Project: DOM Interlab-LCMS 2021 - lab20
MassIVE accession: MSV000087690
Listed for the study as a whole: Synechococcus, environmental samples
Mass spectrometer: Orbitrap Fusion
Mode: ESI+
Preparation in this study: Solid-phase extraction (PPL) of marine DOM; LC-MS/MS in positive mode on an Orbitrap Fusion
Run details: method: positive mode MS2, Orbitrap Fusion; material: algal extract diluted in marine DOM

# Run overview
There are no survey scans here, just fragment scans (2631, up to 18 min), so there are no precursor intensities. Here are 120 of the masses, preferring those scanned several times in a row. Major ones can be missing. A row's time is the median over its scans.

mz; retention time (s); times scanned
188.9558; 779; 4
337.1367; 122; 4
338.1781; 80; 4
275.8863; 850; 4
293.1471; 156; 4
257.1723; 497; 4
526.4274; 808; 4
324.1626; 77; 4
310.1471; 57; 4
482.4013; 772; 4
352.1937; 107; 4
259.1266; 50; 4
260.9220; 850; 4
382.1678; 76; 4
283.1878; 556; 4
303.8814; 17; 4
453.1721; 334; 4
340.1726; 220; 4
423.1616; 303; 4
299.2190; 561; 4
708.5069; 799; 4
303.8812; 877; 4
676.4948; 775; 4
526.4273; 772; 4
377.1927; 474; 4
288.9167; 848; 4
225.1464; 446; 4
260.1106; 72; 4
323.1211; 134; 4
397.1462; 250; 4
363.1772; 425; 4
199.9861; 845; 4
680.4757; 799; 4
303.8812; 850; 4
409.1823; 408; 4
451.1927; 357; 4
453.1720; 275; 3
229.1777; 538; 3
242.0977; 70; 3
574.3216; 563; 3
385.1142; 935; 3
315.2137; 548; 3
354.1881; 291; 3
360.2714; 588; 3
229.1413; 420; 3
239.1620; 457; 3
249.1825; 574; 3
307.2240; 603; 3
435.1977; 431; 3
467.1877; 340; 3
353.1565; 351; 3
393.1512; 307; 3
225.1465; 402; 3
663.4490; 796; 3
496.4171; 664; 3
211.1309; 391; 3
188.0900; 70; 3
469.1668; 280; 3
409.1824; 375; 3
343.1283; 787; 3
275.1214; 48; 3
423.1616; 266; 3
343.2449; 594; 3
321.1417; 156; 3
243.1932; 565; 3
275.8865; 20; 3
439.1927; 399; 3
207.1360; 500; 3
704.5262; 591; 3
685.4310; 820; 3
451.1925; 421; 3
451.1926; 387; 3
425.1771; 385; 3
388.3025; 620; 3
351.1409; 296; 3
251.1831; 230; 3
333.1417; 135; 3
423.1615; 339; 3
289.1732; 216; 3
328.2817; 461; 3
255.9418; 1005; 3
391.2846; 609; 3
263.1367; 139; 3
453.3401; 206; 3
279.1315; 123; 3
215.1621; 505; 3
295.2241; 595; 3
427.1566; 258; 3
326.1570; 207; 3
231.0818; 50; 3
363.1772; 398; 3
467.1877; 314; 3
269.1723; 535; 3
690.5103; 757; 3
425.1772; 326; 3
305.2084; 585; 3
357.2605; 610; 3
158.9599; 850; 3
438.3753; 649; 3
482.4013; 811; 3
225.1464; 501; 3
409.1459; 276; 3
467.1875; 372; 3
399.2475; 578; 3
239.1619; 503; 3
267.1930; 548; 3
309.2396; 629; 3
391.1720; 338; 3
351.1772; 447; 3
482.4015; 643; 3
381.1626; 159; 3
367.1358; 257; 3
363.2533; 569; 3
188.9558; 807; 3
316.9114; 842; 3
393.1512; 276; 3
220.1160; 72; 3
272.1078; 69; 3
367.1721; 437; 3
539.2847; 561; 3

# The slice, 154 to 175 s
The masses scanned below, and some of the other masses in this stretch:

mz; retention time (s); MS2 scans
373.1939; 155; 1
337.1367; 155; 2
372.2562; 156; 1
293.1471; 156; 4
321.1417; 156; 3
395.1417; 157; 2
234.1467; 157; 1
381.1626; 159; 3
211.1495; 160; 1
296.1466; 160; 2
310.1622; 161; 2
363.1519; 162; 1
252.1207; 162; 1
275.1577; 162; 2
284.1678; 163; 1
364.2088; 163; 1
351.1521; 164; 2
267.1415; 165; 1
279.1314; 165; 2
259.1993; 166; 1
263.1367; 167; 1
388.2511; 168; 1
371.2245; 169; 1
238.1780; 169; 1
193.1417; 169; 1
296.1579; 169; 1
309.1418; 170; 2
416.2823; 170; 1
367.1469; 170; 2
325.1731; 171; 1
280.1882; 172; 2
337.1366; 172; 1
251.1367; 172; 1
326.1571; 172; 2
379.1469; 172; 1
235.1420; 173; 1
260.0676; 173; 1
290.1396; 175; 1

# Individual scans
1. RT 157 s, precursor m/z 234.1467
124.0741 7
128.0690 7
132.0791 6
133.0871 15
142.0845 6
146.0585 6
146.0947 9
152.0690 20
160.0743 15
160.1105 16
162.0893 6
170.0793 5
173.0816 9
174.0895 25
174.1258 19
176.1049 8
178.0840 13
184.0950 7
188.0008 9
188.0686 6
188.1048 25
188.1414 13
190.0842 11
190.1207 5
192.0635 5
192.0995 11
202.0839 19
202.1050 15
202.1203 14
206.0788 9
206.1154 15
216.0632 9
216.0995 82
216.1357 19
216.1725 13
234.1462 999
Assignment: The ion is C14H20NO2+. (p = 0.95).
Peak assignments: 234.1462 = precursor; 216.1357 = C14H18NO+ loss of H2O; 206.1154 = C12H16NO2+ loss of C2H4; 202.1203 = C13H16NO+ loss of CH4O; 192.0995 = C11H14NO2+ loss of C3H6; 190.1207 = C12H16NO+ loss of C2H4O; 190.0842 = C11H12NO2+ loss of C3H8; 188.1414 = C13H18N+ loss of CH2O2; 188.1048 = C12H14NO+ loss of C2H6O; 178.0840 = C10H12NO2+ loss of C4H8; 176.1049 = C11H14NO+ loss of C3H6O; 174.1258 = C12H16N+ loss of C2H4O2; 174.0895 = C11H12NO+ loss of C3H8O; 173.0816 = C11H11NO+•; 162.0893 = C10H12NO+ loss of C4H8O; 160.1105 = C11H14N+ loss of C3H6O2; 160.0743 = C10H10NO+ loss of C4H10O; 152.0690 = C8H10NO2+ loss of C6H10; 146.0947 = C10H12N+ loss of C4H8O2; 146.0585 = C9H8NO+ loss of C5H12O; 142.0845 = C7H12NO2+ loss of C7H8; 132.0791 = C9H10N+; 128.0690 = C6H10NO2+; 124.0741 = C7H10NO+

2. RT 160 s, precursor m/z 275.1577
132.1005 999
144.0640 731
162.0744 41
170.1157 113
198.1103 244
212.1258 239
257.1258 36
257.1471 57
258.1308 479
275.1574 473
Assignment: C12H23N2O5+; most likely C12H22N2O5 as [M+H]+. No structure assigned. (p = 1.00). Likely class: Carboxylic acids and derivatives.
Peak assignments: 275.1574 = precursor; 258.1308 = C12H20NO5+ loss of NH3; 257.1471 = C12H21N2O4+ loss of H2O; 212.1258 = C11H18NO3+ loss of CH5NO2; 198.1103 = C10H16NO3+ loss of C2H7NO2; 170.1157 = C9H16NO2+; 162.0744 = C6H12NO4+; 144.0640 = C6H10NO3+; 132.1005 = C6H14NO2+

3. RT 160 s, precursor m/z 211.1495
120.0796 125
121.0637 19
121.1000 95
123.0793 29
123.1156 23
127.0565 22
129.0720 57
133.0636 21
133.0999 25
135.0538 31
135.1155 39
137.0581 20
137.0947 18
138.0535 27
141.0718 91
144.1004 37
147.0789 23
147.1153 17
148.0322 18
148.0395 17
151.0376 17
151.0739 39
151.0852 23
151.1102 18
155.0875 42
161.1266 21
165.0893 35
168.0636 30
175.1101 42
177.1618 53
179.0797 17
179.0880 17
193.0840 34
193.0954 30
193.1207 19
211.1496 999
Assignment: Precursor loses H2S to 177.1618, C4H8 to 155.0875. Small ions: 135.1155 C10H15+, 123.1156 C9H15+, 121.1000 C9H13+.

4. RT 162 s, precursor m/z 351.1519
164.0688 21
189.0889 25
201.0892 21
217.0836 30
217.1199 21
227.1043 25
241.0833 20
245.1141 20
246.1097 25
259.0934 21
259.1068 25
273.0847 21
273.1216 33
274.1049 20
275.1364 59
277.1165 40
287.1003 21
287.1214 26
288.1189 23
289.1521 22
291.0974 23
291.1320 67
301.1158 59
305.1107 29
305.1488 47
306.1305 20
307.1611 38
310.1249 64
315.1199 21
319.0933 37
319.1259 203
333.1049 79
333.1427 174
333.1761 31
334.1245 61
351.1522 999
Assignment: The ion is C17H23N2O6+. (p = 0.97).
Peak assignments: 351.1522 = precursor; 334.1245 = C17H20NO6+ loss of NH3; 319.1259 = C16H19N2O5+ loss of CH4O; 310.1249 = C15H20NO6+ loss of C2H3N; 307.1611 = C16H23N2O4+ loss of CO2; 306.1305 = C16H20NO5+ loss of CH3NO; 305.1107 = C15H17N2O5+ loss of C2H6O; 301.1158 = C16H17N2O4+; 289.1521 = C16H21N2O3+ loss of CH2O3; 287.1214 = C12H19N2O6+ loss of C5H4; 287.1003 = C15H15N2O4+; 275.1364 = C15H19N2O3+ loss of C2H4O3; 274.1049 = C15H16NO4+ loss of C2H7NO2; 273.0847 = C14H13N2O4+; 259.0934 = C15H15O4+ loss of C2H8N2O2; 246.1097 = C14H16NO3+; 245.1141 = C15H17O3+; 241.0833 = C15H13O3+; 227.1043 = C15H15O2+; 217.1199 = C14H17O2+; 217.0836 = C13H13O3+; 201.0892 = C13H13O2+; 189.0889 = C12H13O2+; 164.0688 = C9H10NO2+

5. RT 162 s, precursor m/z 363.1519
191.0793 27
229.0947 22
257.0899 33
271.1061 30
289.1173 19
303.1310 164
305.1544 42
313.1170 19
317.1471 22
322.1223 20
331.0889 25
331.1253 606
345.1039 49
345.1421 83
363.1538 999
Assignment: Precursor loses H2O to 345.1421, CH4O to 331.1253, C2H4O2 to 303.1310.

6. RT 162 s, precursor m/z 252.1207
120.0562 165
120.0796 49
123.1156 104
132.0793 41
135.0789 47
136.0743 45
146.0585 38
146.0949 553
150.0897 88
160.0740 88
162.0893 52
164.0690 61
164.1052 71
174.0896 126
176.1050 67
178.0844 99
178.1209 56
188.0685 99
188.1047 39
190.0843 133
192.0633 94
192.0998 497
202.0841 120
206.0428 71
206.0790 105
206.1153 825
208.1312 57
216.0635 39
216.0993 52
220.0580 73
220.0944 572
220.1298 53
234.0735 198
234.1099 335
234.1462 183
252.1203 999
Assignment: The ion is C13H18NO4+. (p = 1.00). Likely class: Carboxylic acids and derivatives.
Peak assignments: 252.1203 = precursor; 234.1099 = C13H16NO3+ loss of H2O; 220.0944 = C12H14NO3+ loss of CH4O; 216.0993 = C13H14NO2+ loss of 2 H2O; 208.1312 = C12H18NO2+ loss of CO2; 206.1153 = C12H16NO2+ loss of CH2O2; 206.0790 = C11H12NO3+ loss of C2H6O; 202.0841 = C12H12NO2+; 192.0998 = C11H14NO2+ loss of C2H4O2; 192.0633 = C10H10NO3+ loss of C3H8O; 190.0843 = C11H12NO2+ loss of C2H6O2; 188.1047 = C12H14NO+ loss of CH2O2 + H2O; 188.0685 = C11H10NO2+; 178.1209 = C11H16NO+ loss of C2H2O3; 178.0844 = C10H12NO2+ loss of C3H6O2; 176.1050 = C11H14NO+ loss of C2H4O3; 174.0896 = C11H12NO+ loss of C2H6O3; 164.1052 = C10H14NO+ loss of C3H4O3; 164.0690 = C9H10NO2+ loss of C4H8O2; 162.0893 = C10H12NO+ loss of C3H6O3; 160.0740 = C10H10NO+ loss of C3H8O3; 150.0897 = C9H12NO+; 146.0949 = C10H12N+; 146.0585 = C9H8NO+; 136.0743 = C8H10NO+; 135.0789 = C9H11O+; 132.0793 = C9H10N+; 123.1156 = C9H15+; 120.0796 = C8H10N+; 120.0562 = C8H8O+•

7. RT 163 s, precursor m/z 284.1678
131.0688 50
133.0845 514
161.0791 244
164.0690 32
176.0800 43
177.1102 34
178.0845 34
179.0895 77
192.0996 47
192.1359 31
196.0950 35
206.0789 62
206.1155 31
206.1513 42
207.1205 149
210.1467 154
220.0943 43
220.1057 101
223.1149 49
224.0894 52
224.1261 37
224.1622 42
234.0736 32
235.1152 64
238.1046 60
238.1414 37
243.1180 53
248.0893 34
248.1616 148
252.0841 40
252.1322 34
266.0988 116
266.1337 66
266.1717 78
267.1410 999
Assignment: C11H26NO7+; most likely C11H22O7 as [M+NH4]+. No structure assigned. (p = 0.90).
Peak assignments: 267.1410 = C11H23O7+ loss of NH3; 235.1152 = C10H19O6+; 223.1149 = C9H19O6+ loss of C2H7NO; 207.1205 = C9H19O5+ loss of C2H7NO2; 179.0895 = C7H15O5+; 133.0845 = C6H13O3+; 131.0688 = C6H11O3+

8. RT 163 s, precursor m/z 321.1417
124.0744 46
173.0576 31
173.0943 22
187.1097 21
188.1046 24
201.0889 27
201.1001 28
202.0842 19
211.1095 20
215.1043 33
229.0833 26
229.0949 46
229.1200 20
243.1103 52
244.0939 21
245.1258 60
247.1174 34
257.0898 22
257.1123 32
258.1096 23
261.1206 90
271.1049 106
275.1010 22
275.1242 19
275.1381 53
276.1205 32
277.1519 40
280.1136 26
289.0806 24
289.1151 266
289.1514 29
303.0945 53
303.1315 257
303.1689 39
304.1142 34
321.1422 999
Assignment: The ion is C16H21N2O5+. (p = 1.00).
Peak assignments: 321.1422 = precursor; 304.1142 = C16H18NO5+ loss of NH3; 303.1315 = C16H19N2O4+ loss of H2O; 289.1151 = C15H17N2O4+ loss of CH4O; 277.1519 = C15H21N2O3+ loss of CO2; 276.1205 = C15H18NO4+ loss of CH3NO; 271.1049 = C15H15N2O3+; 261.1206 = C14H17N2O3+ loss of C2H4O2; 258.1096 = C15H16NO3+ loss of CH5NO2; 257.0898 = C14H13N2O3+; 247.1174 = C14H17NO3+•; 245.1258 = C14H17N2O2+ loss of C2H4O3; 244.0939 = C14H14NO3+ loss of C2H7NO2; 243.1103 = C14H15N2O2+ loss of C2H6O3; 229.1200 = C15H17O2+ loss of CH4N2O3; 229.0949 = C13H13N2O2+ loss of C3H8O3; 229.0833 = C14H13O3+ loss of C2H8N2O2; 215.1043 = C14H15O2+; 211.1095 = C15H15O+; 202.0842 = C12H12NO2+; 201.1001 = C12H13N2O+; 201.0889 = C13H13O2+; 188.1046 = C12H14NO+; 187.1097 = C13H15O+; 173.0943 = C12H13O+; 173.0576 = C11H9O2+; 124.0744 = C7H10NO+

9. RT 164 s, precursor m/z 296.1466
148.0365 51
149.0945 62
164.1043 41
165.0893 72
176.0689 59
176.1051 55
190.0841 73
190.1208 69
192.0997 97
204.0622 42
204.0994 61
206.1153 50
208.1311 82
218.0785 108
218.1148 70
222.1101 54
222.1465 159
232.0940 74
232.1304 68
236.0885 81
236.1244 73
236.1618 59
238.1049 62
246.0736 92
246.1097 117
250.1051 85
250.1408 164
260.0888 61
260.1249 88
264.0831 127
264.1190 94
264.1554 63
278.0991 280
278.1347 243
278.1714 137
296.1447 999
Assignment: The ion is C15H22NO5+. (p = 1.00).
Peak assignments: 296.1447 = precursor; 278.1347 = C15H20NO4+ loss of H2O; 260.1249 = C15H18NO3+ loss of 2 H2O; 250.1408 = C14H20NO3+ loss of CH2O2; 250.1051 = C13H16NO4+ loss of C2H6O; 246.1097 = C14H16NO3+; 238.1049 = C12H16NO4+ loss of C3H6O; 236.0885 = C12H14NO4+ loss of C3H8O; 232.1304 = C14H18NO2+ loss of CH2O2 + H2O; 232.0940 = C13H14NO3+; 222.1465 = C13H20NO2+ loss of C2H2O3; 222.1101 = C12H16NO3+ loss of C3H6O2; 218.1148 = C13H16NO2+ loss of C2H6O3; 218.0785 = C12H12NO3+; 208.1311 = C12H18NO2+ loss of C3H4O3; 206.1153 = C12H16NO2+ loss of C3H6O3; 204.0994 = C12H14NO2+ loss of C3H8O3; 192.0997 = C11H14NO2+; 190.1208 = C12H16NO+; 190.0841 = C11H12NO2+; 176.1051 = C11H14NO+; 176.0689 = C10H10NO2+; 165.0893 = C10H13O2+; 164.1043 = C10H14NO+; 149.0945 = C10H13O+

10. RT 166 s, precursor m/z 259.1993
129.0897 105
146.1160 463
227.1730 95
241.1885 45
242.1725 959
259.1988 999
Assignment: C13H27N2O3+; most likely C13H26N2O3 as [M+H]+. No structure assigned. (p = 0.99). Likely class: Fatty Acyls.
Peak assignments: 259.1988 = precursor; 242.1725 = C13H24NO3+ loss of NH3; 241.1885 = C13H25N2O2+ loss of H2O; 227.1730 = C12H23N2O2+ loss of CH4O; 146.1160 = C7H16NO2+; 129.0897 = C7H13O2+
Ranked candidates for C13H26N2O3 [M+H]+: methyl 6-(6-aminohexanoylamino)hexanoate, COC(=O)CCCCCNC(=O)CCCCCN (in silico) 21%; not listed 79%

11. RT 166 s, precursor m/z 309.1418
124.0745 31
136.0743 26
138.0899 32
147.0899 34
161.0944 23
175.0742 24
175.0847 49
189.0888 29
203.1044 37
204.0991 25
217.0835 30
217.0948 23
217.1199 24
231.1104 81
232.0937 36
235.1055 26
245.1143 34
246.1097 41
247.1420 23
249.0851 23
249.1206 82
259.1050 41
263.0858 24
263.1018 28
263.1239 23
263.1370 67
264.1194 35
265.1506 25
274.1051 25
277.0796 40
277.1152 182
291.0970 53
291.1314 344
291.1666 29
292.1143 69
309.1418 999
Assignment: Ion formula probably C15H21N2O5+. (p = 0.76).
Peak assignments: 309.1418 = precursor; 292.1143 = C15H18NO5+ loss of NH3; 291.1314 = C15H19N2O4+ loss of H2O; 277.1152 = C14H17N2O4+ loss of CH4O; 274.1051 = C15H16NO4+ loss of H2O + NH3; 264.1194 = C14H18NO4+ loss of CH3NO; 263.1370 = C14H19N2O3+ loss of CH2O2; 259.1050 = C14H15N2O3+; 249.1206 = C13H17N2O3+ loss of C2H4O2; 249.0851 = C12H13N2O4+ loss of C3H8O; 247.1420 = C14H19N2O2+ loss of CH2O3; 246.1097 = C14H16NO3+ loss of CH5NO2; 235.1055 = C12H15N2O3+ loss of C3H6O2; 232.0937 = C13H14NO3+ loss of C2H7NO2; 231.1104 = C13H15N2O2+ loss of C2H6O3; 217.1199 = C14H17O2+ loss of CH4N2O3; 217.0948 = C12H13N2O2+ loss of C3H8O3; 217.0835 = C13H13O3+ loss of C2H8N2O2; 204.0991 = C12H14NO2+; 203.1044 = C13H15O2+; 189.0888 = C12H13O2+; 175.0847 = C10H11N2O+; 175.0742 = C11H11O2+; 161.0944 = C11H13O+; 147.0899 = C9H11N2+; 138.0899 = C8H12NO+; 136.0743 = C8H10NO+; 124.0745 = C7H10NO+

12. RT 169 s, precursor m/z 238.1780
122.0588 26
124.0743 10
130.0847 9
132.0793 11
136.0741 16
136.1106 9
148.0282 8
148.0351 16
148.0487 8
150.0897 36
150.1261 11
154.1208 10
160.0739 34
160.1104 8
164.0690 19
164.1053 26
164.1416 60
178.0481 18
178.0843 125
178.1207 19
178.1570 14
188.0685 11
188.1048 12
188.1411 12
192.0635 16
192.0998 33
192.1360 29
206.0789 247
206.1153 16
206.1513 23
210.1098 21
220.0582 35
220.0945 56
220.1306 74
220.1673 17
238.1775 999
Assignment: Ion formula probably C14H24NO2+. The call may need more than this one scan.

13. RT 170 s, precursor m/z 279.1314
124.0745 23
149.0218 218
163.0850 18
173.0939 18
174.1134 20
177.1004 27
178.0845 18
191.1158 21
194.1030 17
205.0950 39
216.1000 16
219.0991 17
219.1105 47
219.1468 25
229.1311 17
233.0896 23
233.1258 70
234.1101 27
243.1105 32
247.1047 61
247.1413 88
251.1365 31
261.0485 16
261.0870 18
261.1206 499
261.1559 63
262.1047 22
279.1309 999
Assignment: The ion is C14H19N2O4+. (p = 0.91).
Peak assignments: 279.1309 = precursor; 262.1047 = C14H16NO4+ loss of NH3; 261.1206 = C14H17N2O3+ loss of H2O; 251.1365 = C13H19N2O3+ loss of CO; 247.1047 = C13H15N2O3+ loss of CH4O; 243.1105 = C14H15N2O2+ loss of 2 H2O; 234.1101 = C13H16NO3+ loss of CH3NO; 233.1258 = C13H17N2O2+ loss of CH2O2; 233.0896 = C12H13N2O3+ loss of C2H6O; 219.1105 = C12H15N2O2+ loss of C2H4O2; 205.0950 = C11H13N2O2+ loss of C3H6O2; 191.1158 = C11H15N2O+ loss of C3H4O3; 177.1004 = C10H13N2O+; 149.0218 = C8H5O3+; 124.0745 = C7H10NO+

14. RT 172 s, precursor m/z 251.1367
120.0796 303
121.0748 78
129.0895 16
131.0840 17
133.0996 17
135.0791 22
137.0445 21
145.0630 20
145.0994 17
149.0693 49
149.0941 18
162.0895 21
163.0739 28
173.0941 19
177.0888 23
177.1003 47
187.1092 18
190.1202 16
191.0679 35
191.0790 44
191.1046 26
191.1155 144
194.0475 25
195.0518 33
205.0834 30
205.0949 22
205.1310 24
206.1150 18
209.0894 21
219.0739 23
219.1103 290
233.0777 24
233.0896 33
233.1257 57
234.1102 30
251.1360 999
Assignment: The ion is C13H19N2O3+. (p = 1.00). Likely class: Carboxylic acids and derivatives.
Peak assignments: 251.1360 = precursor; 234.1102 = C13H16NO3+ loss of NH3; 233.1257 = C13H17N2O2+ loss of H2O; 219.1103 = C12H15N2O2+ loss of CH4O; 209.0894 = C10H13N2O3+ loss of C3H6; 206.1150 = C12H16NO2+ loss of CH3NO; 205.1310 = C12H17N2O+ loss of CH2O2; 205.0949 = C11H13N2O2+ loss of C2H6O; 205.0834 = C12H13O3+ loss of CH6N2; 191.1155 = C11H15N2O+ loss of C2H4O2; 191.1046 = C12H15O2+ loss of CH4N2O; 191.0790 = C10H11N2O2+ loss of C3H8O; 191.0679 = C11H11O3+ loss of C2H8N2; 190.1202 = C12H16NO+ loss of CH3NO2; 177.1003 = C10H13N2O+ loss of C3H6O2; 177.0888 = C11H13O2+ loss of C2H6N2O; 173.0941 = C12H13O+ loss of CH6N2O2; 163.0739 = C10H11O2+ loss of C3H8N2O; 162.0895 = C10H12NO+ loss of C3H7NO2; 149.0941 = C10H13O+; 149.0693 = C8H9N2O+; 145.0994 = C11H13+; 145.0630 = C10H9O+; 135.0791 = C9H11O+; 133.0996 = C10H13+; 131.0840 = C10H11+; 129.0895 = C7H13O2+; 121.0748 = C7H9N2+; 120.0796 = C8H10N+

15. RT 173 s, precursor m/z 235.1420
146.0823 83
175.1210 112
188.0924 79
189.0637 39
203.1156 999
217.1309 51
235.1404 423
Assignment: C13H19N2O2+; most likely C13H18N2O2 as [M+H]+. No structure assigned. (p = 0.72).
Peak assignments: 235.1404 = precursor; 217.1309 = C13H17N2O+ loss of H2O; 203.1156 = C12H15N2O+ loss of CH4O; 175.1210 = C11H15N2+ loss of C2H4O2

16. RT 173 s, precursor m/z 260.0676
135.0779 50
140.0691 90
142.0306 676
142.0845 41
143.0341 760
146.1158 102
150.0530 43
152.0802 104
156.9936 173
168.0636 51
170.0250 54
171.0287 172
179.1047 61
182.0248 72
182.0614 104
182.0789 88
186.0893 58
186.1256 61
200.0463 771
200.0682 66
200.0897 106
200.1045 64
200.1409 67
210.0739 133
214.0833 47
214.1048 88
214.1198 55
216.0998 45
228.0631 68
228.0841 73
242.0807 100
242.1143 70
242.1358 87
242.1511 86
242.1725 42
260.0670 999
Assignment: Precursor loses C2H4O2 to 200.0463. Small ions: 168.0636 C8H10NO3+, 152.0802 C7H10N3O+, 150.0530 C8H8NO2+, 142.0845 C7H12NO2+, 140.0691 C7H10NO2+.

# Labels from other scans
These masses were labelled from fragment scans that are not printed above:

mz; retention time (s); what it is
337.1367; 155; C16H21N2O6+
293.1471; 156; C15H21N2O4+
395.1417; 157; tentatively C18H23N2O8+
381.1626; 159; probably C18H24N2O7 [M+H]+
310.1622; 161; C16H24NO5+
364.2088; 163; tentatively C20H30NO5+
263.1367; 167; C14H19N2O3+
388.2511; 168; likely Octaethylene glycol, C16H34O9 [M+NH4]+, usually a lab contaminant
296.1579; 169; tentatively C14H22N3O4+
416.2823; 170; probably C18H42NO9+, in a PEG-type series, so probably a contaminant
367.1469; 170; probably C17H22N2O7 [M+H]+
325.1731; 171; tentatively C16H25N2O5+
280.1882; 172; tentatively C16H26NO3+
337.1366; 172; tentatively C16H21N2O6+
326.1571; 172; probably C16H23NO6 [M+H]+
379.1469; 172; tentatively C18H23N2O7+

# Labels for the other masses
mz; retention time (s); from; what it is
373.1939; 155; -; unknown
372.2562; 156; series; probably an ethoxylated polymer, one of a series 44.026 Da apart in neutral mass
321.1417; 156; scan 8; C16H21N2O5+
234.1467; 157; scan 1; C14H20NO2+
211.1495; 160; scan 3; unknown
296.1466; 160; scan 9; C15H22NO5+
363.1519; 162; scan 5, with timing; probably [M+H-H2O]+ of the molecule that gives 381.1626 (C18H24N2O7)
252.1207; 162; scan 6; C13H18NO4+
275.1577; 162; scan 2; probably C12H22N2O5 [M+H]+
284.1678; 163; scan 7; probably C11H22O7 [M+NH4]+, in a PEG-type series, so probably a contaminant
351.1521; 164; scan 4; C17H23N2O6+
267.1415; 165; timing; probably [M+H]+ of the molecule that gives 284.1678 (C11H22O7), in a PEG-type series, so probably a contaminant
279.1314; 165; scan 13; C14H19N2O4+
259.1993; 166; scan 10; probably C13H26N2O3 [M+H]+
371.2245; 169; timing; probably [M+H]+ of the molecule that gives 388.2511 (likely Octaethylene glycol), usually a lab contaminant
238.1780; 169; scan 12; tentatively C14H24NO2+
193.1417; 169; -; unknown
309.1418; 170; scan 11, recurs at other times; tentatively C15H21N2O5+ (perhaps background, or a peak's tail)
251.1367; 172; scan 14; C13H19N2O3+
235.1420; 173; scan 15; probably C13H18N2O2 [M+H]+
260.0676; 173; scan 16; unknown
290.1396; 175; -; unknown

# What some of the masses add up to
- At 159 s, 2 masses probably come from one molecule, C18H24N2O7: 381.1626 [M+H]+ and 363.1519 [M+H-H2O]+.
- At 163 s, 2 masses probably come from one molecule, C11H22O7, in a PEG-type series, so probably a contaminant: 284.1678 [M+NH4]+ and 267.1415 [M+H]+.
- At 168 s, 2 masses probably come from one molecule, likely Octaethylene glycol (C16H34O9), usually a lab contaminant: 388.2511 [M+NH4]+ and 371.2245 [M+H]+.